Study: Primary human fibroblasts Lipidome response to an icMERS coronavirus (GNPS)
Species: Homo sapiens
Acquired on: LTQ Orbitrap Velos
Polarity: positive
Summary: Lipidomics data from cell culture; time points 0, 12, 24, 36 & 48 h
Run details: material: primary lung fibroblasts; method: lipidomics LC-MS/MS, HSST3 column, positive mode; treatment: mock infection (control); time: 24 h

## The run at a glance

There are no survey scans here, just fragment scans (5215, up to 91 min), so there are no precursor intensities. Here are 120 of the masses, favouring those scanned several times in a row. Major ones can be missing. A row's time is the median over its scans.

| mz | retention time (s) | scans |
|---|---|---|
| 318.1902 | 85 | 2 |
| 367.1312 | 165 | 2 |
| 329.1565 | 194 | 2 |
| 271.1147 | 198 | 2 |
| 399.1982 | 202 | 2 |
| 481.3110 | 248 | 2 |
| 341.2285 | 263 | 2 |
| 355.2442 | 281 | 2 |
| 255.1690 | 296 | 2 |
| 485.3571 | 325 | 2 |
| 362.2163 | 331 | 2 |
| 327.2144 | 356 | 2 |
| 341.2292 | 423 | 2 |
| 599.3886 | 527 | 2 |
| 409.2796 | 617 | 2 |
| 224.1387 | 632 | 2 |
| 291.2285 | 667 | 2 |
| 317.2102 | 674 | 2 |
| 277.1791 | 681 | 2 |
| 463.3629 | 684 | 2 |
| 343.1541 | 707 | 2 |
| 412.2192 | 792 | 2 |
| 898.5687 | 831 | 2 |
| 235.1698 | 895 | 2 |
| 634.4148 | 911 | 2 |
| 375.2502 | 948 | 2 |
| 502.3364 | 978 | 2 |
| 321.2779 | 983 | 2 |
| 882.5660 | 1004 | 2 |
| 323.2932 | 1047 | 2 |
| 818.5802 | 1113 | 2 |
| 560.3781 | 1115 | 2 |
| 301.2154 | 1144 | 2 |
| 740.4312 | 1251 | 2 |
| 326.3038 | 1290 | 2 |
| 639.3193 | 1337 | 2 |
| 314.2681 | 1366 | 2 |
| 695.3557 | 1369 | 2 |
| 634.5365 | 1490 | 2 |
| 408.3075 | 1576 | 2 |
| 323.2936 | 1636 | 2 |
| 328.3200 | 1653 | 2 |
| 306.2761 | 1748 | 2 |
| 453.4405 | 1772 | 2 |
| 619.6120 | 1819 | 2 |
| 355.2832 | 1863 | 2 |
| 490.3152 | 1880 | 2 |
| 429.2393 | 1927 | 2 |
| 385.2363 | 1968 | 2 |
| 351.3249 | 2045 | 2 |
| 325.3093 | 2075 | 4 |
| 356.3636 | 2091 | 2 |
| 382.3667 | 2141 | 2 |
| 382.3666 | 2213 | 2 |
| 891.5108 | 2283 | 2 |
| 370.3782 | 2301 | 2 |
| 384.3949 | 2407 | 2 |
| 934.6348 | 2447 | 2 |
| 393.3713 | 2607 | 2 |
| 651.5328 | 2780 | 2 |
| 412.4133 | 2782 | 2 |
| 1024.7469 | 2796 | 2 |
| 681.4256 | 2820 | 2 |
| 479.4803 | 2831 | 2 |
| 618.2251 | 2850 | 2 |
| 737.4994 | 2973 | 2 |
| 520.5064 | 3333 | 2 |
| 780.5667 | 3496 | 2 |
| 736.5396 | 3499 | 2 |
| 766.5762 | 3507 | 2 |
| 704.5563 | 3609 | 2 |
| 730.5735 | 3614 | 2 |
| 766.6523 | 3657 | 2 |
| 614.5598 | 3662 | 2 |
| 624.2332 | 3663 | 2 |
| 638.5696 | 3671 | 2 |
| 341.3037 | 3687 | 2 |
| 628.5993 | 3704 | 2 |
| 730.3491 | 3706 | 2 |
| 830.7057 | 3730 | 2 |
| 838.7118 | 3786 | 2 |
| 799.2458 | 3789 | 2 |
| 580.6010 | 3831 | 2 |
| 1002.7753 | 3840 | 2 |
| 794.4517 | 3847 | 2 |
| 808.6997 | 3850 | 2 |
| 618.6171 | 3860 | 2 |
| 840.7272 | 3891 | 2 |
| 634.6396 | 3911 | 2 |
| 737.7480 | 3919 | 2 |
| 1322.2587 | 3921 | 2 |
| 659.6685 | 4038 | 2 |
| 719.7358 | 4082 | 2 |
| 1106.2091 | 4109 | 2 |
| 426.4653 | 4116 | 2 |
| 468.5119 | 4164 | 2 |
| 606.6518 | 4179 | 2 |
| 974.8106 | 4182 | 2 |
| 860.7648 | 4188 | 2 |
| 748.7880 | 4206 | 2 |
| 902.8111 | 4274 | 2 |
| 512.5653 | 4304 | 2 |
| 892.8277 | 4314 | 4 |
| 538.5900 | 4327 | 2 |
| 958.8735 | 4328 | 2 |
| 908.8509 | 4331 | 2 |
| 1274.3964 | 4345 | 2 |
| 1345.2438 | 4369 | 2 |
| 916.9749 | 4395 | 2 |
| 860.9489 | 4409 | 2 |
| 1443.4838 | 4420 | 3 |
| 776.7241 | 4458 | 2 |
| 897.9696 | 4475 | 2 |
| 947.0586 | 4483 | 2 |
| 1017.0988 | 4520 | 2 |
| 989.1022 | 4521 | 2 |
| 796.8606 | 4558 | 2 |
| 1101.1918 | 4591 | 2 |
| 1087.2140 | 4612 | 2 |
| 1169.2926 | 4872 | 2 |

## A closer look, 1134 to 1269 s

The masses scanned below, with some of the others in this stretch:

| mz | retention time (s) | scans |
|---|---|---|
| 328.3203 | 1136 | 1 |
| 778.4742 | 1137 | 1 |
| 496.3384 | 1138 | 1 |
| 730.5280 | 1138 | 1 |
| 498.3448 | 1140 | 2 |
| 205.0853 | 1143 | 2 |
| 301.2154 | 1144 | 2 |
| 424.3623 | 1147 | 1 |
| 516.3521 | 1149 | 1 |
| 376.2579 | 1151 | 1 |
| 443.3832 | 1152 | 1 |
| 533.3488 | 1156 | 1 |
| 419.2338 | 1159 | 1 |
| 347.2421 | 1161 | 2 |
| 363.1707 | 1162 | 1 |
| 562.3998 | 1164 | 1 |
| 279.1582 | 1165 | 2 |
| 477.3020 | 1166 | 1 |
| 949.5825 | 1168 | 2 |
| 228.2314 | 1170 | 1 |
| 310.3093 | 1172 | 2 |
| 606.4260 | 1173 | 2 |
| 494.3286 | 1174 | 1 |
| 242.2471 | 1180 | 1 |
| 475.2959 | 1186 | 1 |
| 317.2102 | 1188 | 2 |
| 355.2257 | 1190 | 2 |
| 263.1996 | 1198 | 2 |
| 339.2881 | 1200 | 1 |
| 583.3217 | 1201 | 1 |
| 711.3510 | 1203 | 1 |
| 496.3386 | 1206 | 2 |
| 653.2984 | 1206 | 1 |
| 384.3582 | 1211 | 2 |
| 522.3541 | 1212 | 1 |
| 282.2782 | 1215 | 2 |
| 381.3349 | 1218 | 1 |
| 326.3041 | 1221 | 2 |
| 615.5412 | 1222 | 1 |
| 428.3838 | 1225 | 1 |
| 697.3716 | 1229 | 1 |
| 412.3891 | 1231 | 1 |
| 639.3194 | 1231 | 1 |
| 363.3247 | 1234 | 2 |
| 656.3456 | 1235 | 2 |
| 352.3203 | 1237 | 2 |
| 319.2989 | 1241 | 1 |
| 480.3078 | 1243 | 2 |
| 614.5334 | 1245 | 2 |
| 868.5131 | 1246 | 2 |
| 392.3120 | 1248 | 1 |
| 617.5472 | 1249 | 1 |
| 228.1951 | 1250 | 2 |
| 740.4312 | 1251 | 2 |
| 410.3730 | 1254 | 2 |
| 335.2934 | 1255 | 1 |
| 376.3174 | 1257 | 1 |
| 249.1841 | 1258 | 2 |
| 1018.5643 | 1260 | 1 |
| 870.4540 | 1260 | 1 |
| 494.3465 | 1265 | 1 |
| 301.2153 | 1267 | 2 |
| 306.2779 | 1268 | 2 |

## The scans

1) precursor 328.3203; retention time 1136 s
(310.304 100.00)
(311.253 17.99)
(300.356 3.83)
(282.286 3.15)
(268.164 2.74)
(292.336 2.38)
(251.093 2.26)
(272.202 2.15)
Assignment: Ion formula probably C20H42NO2+. Some main peaks are unassigned, so the spectrum may be mixed.

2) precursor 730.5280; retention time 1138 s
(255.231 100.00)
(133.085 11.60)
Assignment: [M+NH4]+ of C36H72O13; a weak lead is CCCCCCCCCCCCCC(=O)OCCOCCOCCOCCOCCOCCOCCOCCOCCOCCOCCO or something close to it. Likely class: Fatty Acyls.
Peak assignments:
- m/z 133.085 C6H13O3+
- m/z 255.231 C16H31O2+
Chance of each structure for C36H72O13 [M+NH4]+:
- CCCCCCCCCCCCCC(=O)OCCOCCOCCOCCOCCOCCOCCOCCOCCOCCOCCO: 0.44
- none of these: 0.56

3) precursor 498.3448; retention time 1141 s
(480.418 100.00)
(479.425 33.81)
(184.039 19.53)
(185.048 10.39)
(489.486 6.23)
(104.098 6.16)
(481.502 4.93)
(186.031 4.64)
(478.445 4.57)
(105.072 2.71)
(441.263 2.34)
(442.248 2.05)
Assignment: Composition C24H51NO7P+; not identified further. What was isolated is the M+2 isotope of that ion.

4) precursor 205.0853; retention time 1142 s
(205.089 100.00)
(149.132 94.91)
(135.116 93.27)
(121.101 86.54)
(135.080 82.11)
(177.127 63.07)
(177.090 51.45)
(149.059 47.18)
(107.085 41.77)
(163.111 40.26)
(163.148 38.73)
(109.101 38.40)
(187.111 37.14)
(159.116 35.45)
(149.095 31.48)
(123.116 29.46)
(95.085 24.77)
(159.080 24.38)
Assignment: Composition C12H13O3+; not identified further.

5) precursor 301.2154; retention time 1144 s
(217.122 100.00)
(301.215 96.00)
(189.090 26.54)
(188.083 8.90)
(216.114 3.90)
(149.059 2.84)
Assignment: Composition C20H29O2+; not identified further.
Peak assignments:
- m/z 189.090 C12H13O2+
- m/z 217.122 C14H17O2+ loss of C6H12
- m/z 301.215 C20H29O2+ precursor

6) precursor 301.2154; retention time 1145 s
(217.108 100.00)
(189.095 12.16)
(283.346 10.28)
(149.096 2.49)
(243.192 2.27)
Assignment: Composition C20H29O2+; not identified further. A better scan would help confirm this. Some main peaks are unassigned, so the spectrum may be mixed.

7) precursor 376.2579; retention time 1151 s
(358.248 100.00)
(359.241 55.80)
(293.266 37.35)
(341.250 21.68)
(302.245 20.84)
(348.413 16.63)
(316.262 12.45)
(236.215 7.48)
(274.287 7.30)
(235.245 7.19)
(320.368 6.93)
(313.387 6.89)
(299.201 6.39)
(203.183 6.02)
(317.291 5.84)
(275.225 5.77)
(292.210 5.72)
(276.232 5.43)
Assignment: Ion formula probably C21H34N3O3+.

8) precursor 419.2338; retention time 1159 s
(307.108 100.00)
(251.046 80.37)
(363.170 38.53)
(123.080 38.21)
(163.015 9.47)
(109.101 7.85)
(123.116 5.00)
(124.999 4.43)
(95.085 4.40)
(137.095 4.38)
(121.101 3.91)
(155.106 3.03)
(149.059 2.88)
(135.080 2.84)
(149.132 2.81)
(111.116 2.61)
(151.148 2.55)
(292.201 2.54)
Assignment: Formula candidates: C24H36O4P+ 0.69. The first would be C24H35O4P as [M+H]+. If C24H36O4P+: fragments: 363.170 C20H28O4P+, 307.108 C16H20O4P+, 251.046 C12H12O4P+, 163.015 C5H8O4P+, 137.095 C9H13O+, 124.999 C2H6O4P+, 123.116 C9H15+, 123.080 C8H11O+, 109.101 C8H13+, 95.085 C7H11+.

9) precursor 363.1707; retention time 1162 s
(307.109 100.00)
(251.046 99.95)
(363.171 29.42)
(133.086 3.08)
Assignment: C20H28O4P+; most likely C20H27O4P as [M+H]+. No structure assigned. Likely class: Organic phosphoric acids and derivatives.
Peak assignments:
- m/z 251.046 C12H12O4P+
- m/z 307.109 C16H20O4P+ loss of C4H8
- m/z 363.171 C20H28O4P+ precursor
Chance of each structure for C20H27O4P [M+H]+:
- bis(4-tert-butylphenyl) hydrogen phosphate, CC(C)(C)c1ccc(OP(=O)(O)Oc2ccc(C(C)(C)C)cc2)cc1: 0.28
- bis(2-tert-butylphenyl) hydrogen phosphate, CC(C)(C)c1ccccc1OP(=O)(O)Oc1ccccc1C(C)(C)C: 0.08
- none of these: 0.64

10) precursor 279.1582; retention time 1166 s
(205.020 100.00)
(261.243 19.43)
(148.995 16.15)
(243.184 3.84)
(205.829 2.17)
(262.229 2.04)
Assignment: Composition C16H23O4+; not identified further. A better scan would help confirm this. Some main peaks are unassigned, so the spectrum may be mixed.

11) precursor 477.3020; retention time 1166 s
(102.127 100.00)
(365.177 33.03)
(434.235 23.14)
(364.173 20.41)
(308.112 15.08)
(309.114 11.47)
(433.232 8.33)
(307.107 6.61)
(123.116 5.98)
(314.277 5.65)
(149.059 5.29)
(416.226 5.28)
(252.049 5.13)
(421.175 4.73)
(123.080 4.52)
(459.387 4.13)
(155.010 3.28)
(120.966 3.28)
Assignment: Low-mass fragments fit 123.116 C9H15+, 102.127 C6H16N+.

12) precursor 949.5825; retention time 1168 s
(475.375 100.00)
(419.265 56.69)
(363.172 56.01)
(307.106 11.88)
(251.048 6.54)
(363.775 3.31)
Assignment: Ion formula probably C56H87O8P2+. A better scan would help confirm this.
Peak assignments:
- m/z 307.106 C9H25O7P2+
- m/z 419.265 C18H45O6P2+
- m/z 475.375 C30H51O4+
Chance of each structure for C28H43O4P [2M+H]+:
- bis(2,4-ditert-butylphenyl) hydrogen phosphate, CC(C)(C)c1ccc(OP(=O)(O)Oc2ccc(C(C)(C)C)cc2C(C)(C)C)c(C(C)(C)C)c1: 0.29
- bis(2,6-ditert-butylphenyl) hydrogen phosphate, CC(C)(C)c1cccc(C(C)(C)C)c1OP(=O)(O)Oc1c(C(C)(C)C)cccc1C(C)(C)C: 0.03
- none of these: 0.68

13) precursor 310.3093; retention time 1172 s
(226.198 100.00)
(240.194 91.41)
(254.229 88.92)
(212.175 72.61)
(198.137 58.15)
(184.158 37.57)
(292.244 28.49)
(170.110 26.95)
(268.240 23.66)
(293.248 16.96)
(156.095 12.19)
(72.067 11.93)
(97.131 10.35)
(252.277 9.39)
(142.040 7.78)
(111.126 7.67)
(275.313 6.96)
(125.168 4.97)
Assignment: Ion formula probably C20H40NO+. Some main peaks are unassigned, so the spectrum may be mixed.

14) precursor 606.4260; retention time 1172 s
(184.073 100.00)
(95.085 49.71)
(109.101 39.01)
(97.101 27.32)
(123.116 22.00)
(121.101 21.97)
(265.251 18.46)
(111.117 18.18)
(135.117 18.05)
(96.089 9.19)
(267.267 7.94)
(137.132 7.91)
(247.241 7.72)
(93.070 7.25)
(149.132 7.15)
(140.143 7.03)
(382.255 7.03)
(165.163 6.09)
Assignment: Low-mass fragments fit 165.163 C12H21+, 149.132 C11H17+, 140.143 C9H18N+, 137.132 C10H17+, 135.117 C10H15+, 123.116 C9H15+, 121.101 C9H13+, 111.117 C8H15+, 109.101 C8H13+, 97.101 C7H13+, 95.085 C7H11+, 93.070 C7H9+. Formula candidates: C35H61NO5P+ 0.23.

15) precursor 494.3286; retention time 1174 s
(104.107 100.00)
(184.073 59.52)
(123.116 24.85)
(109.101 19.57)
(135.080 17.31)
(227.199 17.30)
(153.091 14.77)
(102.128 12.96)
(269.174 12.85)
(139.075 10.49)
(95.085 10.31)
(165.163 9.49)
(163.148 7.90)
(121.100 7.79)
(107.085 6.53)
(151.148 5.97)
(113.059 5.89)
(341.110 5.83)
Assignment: Formula candidates: C28H48NO4S+ 0.82. If C28H48NO4S+: peaks explained: 269.174 C15H25O4+, 227.199 C14H27O2+, 165.163 C12H21+, 163.148 C12H19+, 153.091 C9H13O2+, 151.148 C11H19+, 139.075 C8H11O2+, 135.080 C9H11O+, 123.116 C9H15+, 121.100 C9H13+, 113.059 C6H9O2+, 109.101 C8H13+, 107.085 C8H11+, 104.107 C5H14NO+, 102.128 C6H16N+, 95.085 C7H11+.

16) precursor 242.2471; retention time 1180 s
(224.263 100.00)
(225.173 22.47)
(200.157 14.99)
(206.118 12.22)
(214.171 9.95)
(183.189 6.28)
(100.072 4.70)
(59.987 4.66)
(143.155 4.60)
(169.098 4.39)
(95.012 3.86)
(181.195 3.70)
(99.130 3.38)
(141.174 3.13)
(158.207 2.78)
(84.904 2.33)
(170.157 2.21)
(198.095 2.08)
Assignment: Ion formula probably C15H32NO+. Some main peaks are unassigned, so the spectrum may be mixed.

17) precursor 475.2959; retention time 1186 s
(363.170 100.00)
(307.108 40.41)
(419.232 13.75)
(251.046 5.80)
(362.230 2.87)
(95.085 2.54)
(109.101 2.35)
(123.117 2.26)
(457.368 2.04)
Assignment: C28H44O4P+; most likely C28H43O4P as [M+H]+. No structure assigned. Likely class: Organic phosphoric acids and derivatives.
Peak assignments:
- m/z 251.046 C12H12O4P+
- m/z 307.108 C16H20O4P+
- m/z 363.170 C20H28O4P+
- m/z 419.232 C24H36O4P+ loss of C4H8
Chance of each structure for C28H43O4P [M+H]+:
- bis(2,4-ditert-butylphenyl) hydrogen phosphate, CC(C)(C)c1ccc(OP(=O)(O)Oc2ccc(C(C)(C)C)cc2C(C)(C)C)c(C(C)(C)C)c1: 0.55
- none of these: 0.45

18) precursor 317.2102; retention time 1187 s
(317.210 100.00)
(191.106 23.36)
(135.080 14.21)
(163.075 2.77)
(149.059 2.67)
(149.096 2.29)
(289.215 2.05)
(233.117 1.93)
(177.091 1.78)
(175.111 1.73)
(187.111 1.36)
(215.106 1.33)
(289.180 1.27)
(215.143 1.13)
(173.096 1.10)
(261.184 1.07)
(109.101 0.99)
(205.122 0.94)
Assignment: Composition C20H29O3+; not identified further.
Peak assignments:
- m/z 109.101 C8H13+
- m/z 135.080 C9H11O+
- m/z 149.059 C9H9O2+
- m/z 149.096 C10H13O+
- m/z 163.075 C10H11O2+
- m/z 173.096 C12H13O+
- m/z 175.111 C12H15O+
- m/z 177.091 C11H13O2+
- m/z 187.111 C13H15O+
- m/z 191.106 C12H15O2+
- m/z 205.122 C13H17O2+
- m/z 215.106 C14H15O2+
- m/z 215.143 C15H19O+
- m/z 233.117 C14H17O3+ loss of C6H12
- m/z 261.184 C17H25O2+ loss of C3H4O
- m/z 289.180 C18H25O3+ loss of C2H4
- m/z 289.215 C19H29O2+ loss of CO
- m/z 317.210 C20H29O3+ precursor

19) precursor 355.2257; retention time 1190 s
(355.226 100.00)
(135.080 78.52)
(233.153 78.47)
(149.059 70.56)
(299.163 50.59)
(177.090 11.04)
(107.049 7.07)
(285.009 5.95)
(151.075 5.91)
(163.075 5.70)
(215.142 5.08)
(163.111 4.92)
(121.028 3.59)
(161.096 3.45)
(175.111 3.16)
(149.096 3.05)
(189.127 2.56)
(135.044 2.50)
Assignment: C23H31O3+; most likely C23H30O3 as [M+H]+. No structure assigned.
Peak assignments:
- m/z 107.049 C7H7O+
- m/z 121.028 C7H5O2+
- m/z 135.080 C9H11O+
- m/z 149.059 C9H9O2+
- m/z 151.075 C9H11O2+
- m/z 161.096 C11H13O+
- m/z 163.075 C10H11O2+
- m/z 163.111 C11H15O+
- m/z 175.111 C12H15O+
- m/z 177.090 C11H13O2+
- m/z 215.142 C15H19O+
- m/z 233.153 C15H21O2+
- m/z 299.163 C19H23O3+ loss of C4H8
- m/z 355.226 C23H31O3+ precursor

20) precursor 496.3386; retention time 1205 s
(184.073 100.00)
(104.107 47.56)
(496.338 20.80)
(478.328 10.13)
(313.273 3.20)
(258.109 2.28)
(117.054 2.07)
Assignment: Level 3: LPC 16:0 | C24H50NO7P | [M+H]+.
Peak assignments:
- m/z 104.107 C5H14NO+
- m/z 184.073 C5H15NO4P+
- m/z 478.328 C24H49NO6P+ loss of H2O
- m/z 496.338 C24H51NO7P+ precursor

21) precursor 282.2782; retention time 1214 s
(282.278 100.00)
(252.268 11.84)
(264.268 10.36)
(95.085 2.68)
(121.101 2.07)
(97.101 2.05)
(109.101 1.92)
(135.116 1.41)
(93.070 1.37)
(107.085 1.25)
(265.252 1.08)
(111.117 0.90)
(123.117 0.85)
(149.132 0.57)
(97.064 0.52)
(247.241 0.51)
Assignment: C18H37NO2, seen as [M+H-H2O]+: SPB 18:1;O2.
Peak assignments:
- m/z 93.070 C7H9+
- m/z 95.085 C7H11+
- m/z 97.101 C7H13+
- m/z 107.085 C8H11+
- m/z 109.101 C8H13+
- m/z 121.101 C9H13+
- m/z 135.116 C10H15+
- m/z 252.268 C17H34N+ loss of CH2O
- m/z 264.268 C18H34N+ loss of H2O
- m/z 282.278 C18H36NO+ precursor

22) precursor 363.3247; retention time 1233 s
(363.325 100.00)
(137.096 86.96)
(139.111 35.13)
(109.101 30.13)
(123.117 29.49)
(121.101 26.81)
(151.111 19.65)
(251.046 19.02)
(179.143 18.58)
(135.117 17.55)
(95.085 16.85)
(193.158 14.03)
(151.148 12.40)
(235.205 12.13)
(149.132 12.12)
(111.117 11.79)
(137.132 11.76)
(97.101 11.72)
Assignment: Ion formula probably C24H43O2+.
Peak assignments:
- m/z 95.085 C7H11+
- m/z 97.101 C7H13+
- m/z 109.101 C8H13+
- m/z 111.117 C8H15+
- m/z 121.101 C9H13+
- m/z 123.117 C9H15+
- m/z 135.117 C10H15+
- m/z 137.096 C9H13O+
- m/z 137.132 C10H17+
- m/z 139.111 C9H15O+
- m/z 149.132 C11H17+
- m/z 151.111 C10H15O+
- m/z 151.148 C11H19+
- m/z 179.143 C12H19O+
- m/z 193.158 C13H21O+
- m/z 235.205 C16H27O+
- m/z 363.325 C24H43O2+ precursor

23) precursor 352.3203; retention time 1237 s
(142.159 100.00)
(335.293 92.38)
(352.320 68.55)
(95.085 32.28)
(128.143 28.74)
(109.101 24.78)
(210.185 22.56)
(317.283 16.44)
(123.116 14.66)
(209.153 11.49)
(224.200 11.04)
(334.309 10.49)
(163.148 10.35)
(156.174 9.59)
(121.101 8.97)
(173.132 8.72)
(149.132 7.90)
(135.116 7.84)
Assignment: Composition C22H42NO2+; not identified further.
Peak assignments:
- m/z 95.085 C7H11+
- m/z 109.101 C8H13+
- m/z 121.101 C9H13+
- m/z 123.116 C9H15+
- m/z 128.143 C8H18N+
- m/z 135.116 C10H15+
- m/z 142.159 C9H20N+
- m/z 149.132 C11H17+
- m/z 156.174 C10H22N+
- m/z 163.148 C12H19+
- m/z 173.132 C13H17+
- m/z 209.153 C13H21O2+
- m/z 210.185 C13H24NO+
- m/z 224.200 C14H26NO+
- m/z 317.283 C22H37O+ loss of H2O + NH3
- m/z 334.309 C22H40NO+ loss of H2O
- m/z 335.293 C22H39O2+ loss of NH3
- m/z 352.320 C22H42NO2+ precursor

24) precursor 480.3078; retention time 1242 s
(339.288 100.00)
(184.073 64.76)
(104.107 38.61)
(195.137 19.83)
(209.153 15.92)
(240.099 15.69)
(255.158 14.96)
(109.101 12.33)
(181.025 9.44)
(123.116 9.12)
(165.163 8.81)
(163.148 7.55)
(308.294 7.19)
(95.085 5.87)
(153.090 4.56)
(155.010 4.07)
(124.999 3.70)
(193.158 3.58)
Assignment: Composition C23H47NO7P+; not identified further.
Peak assignments:
- m/z 95.085 C7H11+
- m/z 104.107 C5H14NO+
- m/z 109.101 C8H13+
- m/z 123.116 C9H15+
- m/z 153.090 C9H13O2+
- m/z 155.010 C3H8O5P+
- m/z 163.148 C12H19+
- m/z 165.163 C12H21+
- m/z 181.025 C5H10O5P+
- m/z 184.073 C5H15NO4P+
- m/z 195.137 C12H19O2+
- m/z 209.153 C13H21O2+
- m/z 240.099 C8H19NO5P+
- m/z 255.158 C14H23O4+
- m/z 308.294 C20H38NO+
- m/z 339.288 C21H39O3+

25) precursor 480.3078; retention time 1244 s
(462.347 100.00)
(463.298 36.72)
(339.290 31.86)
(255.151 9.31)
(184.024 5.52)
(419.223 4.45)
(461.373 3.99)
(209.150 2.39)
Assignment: lysophosphatidylethanolamine; LPE 18:1; C23H46NO7P; [M+H]+. The chain is known only by its carbons and double bonds.
Peak assignments:
- m/z 339.290 C21H39O3+

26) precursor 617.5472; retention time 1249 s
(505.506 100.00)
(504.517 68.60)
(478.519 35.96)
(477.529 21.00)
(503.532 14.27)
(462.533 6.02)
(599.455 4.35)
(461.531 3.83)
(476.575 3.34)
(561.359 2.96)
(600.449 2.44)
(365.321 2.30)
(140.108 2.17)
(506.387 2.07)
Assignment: Likely inorganic or metal-containing ion.

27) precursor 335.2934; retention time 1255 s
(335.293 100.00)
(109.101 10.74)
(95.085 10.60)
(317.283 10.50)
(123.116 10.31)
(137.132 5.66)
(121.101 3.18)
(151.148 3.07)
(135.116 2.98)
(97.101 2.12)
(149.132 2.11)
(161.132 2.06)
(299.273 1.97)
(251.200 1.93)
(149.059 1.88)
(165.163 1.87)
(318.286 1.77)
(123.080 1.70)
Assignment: C22H39O2+; most likely C22H38O2 as [M+H]+. No structure assigned. Likely class: Fatty Acyls.
Peak assignments:
- m/z 95.085 C7H11+
- m/z 97.101 C7H13+
- m/z 109.101 C8H13+
- m/z 121.101 C9H13+
- m/z 123.080 C8H11O+
- m/z 123.116 C9H15+
- m/z 135.116 C10H15+
- m/z 137.132 C10H17+
- m/z 149.132 C11H17+
- m/z 151.148 C11H19+
- m/z 161.132 C12H17+
- m/z 165.163 C12H21+
- m/z 251.200 C16H27O2+ loss of C6H12
- m/z 299.273 C22H35+ loss of 2 H2O
- m/z 317.283 C22H37O+ loss of H2O
- m/z 335.293 C22H39O2+ precursor

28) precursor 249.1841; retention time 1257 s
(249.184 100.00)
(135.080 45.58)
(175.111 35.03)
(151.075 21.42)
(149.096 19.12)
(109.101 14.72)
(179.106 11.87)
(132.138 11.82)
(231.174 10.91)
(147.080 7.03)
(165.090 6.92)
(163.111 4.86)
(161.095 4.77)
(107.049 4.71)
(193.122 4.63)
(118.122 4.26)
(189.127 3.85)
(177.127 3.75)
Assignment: C16H25O2+; most likely C16H24O2 as [M+H]+. No structure assigned.
Peak assignments:
- m/z 107.049 C7H7O+
- m/z 109.101 C8H13+
- m/z 135.080 C9H11O+
- m/z 147.080 C10H11O+
- m/z 149.096 C10H13O+
- m/z 151.075 C9H11O2+ loss of C7H14
- m/z 161.095 C11H13O+ loss of C5H12O
- m/z 163.111 C11H15O+ loss of C5H10O
- m/z 165.090 C10H13O2+ loss of C6H12
- m/z 175.111 C12H15O+ loss of C4H10O
- m/z 177.127 C12H17O+ loss of C4H8O
- m/z 179.106 C11H15O2+ loss of C5H10
- m/z 189.127 C13H17O+ loss of C3H8O
- m/z 193.122 C12H17O2+ loss of C4H8
- m/z 231.174 C16H23O+ loss of H2O
- m/z 249.184 C16H25O2+ precursor

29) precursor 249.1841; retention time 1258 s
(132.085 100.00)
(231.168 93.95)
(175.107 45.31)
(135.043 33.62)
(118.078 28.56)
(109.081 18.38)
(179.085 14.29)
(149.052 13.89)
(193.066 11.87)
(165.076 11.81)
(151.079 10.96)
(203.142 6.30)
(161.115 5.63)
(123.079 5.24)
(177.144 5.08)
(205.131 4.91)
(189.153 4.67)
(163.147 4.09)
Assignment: Ion formula probably C16H25O2+. Some main peaks are unassigned, so the spectrum may be mixed.

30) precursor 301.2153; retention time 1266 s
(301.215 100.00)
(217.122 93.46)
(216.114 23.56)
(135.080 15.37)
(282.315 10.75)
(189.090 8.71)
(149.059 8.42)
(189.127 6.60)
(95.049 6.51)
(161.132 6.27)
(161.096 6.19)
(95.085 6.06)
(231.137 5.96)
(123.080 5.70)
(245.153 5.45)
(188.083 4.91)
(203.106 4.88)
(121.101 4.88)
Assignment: Composition C20H29O2+; not identified further.
Peak assignments:
- m/z 95.049 C6H7O+
- m/z 95.085 C7H11+
- m/z 121.101 C9H13+
- m/z 123.080 C8H11O+
- m/z 135.080 C9H11O+
- m/z 149.059 C9H9O2+
- m/z 161.096 C11H13O+
- m/z 161.132 C12H17+
- m/z 189.090 C12H13O2+
- m/z 189.127 C13H17O+
- m/z 203.106 C13H15O2+ loss of C7H14
- m/z 216.114 C14H16O2+•
- m/z 217.122 C14H17O2+ loss of C6H12
- m/z 231.137 C15H19O2+ loss of C5H10
- m/z 245.153 C16H21O2+ loss of C4H8
- m/z 301.215 C20H29O2+ precursor

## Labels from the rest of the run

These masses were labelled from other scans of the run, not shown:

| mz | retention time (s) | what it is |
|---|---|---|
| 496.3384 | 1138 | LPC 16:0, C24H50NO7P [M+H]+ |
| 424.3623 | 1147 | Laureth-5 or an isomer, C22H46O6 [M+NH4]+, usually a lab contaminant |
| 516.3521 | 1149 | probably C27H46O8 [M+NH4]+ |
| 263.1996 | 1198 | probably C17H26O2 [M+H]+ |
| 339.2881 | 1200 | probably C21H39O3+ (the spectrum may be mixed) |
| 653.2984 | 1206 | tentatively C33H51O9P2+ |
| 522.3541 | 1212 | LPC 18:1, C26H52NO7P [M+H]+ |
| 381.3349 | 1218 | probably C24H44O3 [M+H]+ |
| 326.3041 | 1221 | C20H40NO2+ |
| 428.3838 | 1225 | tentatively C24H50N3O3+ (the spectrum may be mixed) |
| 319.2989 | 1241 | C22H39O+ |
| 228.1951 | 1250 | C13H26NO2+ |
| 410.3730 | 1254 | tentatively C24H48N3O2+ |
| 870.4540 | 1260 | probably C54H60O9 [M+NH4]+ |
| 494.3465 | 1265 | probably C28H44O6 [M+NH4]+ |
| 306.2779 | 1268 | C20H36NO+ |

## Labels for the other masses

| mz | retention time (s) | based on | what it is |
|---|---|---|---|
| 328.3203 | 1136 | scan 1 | tentatively C20H42NO2+ (the spectrum may be mixed) |
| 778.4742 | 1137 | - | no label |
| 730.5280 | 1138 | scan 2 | tentatively CCCCCCCCCCCCCC(=O)OCCOCCOCCOCCOCCOCCOCCOCCOCCOCCOCCO or an isomer, C36H72O13 [M+NH4]+, usually a lab contaminant |
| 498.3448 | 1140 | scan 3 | perhaps an isotope peak of C24H51NO7P+ |
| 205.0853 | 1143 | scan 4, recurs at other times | probably C12H13O3+ (perhaps background, or a peak's tail) |
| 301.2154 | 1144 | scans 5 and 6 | C20H29O2+ |
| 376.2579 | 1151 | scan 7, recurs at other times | tentatively C21H34N3O3+ (perhaps background, or a peak's tail) |
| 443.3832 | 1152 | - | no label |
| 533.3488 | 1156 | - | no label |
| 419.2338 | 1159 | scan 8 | no label |
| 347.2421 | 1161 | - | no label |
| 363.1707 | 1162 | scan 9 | probably C20H27O4P [M+H]+ |
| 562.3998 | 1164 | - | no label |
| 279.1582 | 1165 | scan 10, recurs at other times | probably C16H23O4+ (the spectrum may be mixed) (perhaps background, or a peak's tail) |
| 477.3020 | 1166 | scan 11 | no label |
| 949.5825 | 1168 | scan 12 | tentatively C56H87O8P2+ |
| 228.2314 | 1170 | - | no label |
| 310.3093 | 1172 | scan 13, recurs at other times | tentatively C20H40NO+ (the spectrum may be mixed) (perhaps background, or a peak's tail) |
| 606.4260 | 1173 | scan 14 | no label |
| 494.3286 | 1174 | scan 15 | no label |
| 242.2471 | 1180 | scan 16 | tentatively C15H32NO+ (the spectrum may be mixed) |
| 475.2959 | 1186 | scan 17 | probably C28H43O4P [M+H]+ |
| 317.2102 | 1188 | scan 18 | C20H29O3+ |
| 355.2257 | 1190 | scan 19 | probably C23H30O3 [M+H]+ |
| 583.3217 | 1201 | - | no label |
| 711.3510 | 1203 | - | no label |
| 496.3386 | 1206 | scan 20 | LPC 16:0, C24H50NO7P [M+H]+ |
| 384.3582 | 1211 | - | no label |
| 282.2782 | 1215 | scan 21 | putatively SPB 18:1;O2, C18H37NO2 [M+H-H2O]+ |
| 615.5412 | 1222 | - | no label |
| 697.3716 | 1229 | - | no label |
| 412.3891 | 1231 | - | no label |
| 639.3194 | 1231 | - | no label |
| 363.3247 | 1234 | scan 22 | tentatively C24H43O2+ |
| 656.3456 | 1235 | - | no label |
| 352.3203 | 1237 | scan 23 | C22H42NO2+ |
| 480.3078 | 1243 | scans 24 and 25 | LPE 18:1, C23H46NO7P [M+H]+ |
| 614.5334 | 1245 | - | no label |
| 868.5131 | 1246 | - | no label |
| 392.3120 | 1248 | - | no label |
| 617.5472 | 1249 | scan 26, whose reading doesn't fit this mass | no label |
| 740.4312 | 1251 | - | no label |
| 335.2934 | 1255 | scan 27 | probably C22H38O2 [M+H]+ |
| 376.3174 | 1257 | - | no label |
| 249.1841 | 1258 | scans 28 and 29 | probably C16H24O2 [M+H]+ |
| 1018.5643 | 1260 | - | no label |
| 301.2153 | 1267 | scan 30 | C20H29O2+ |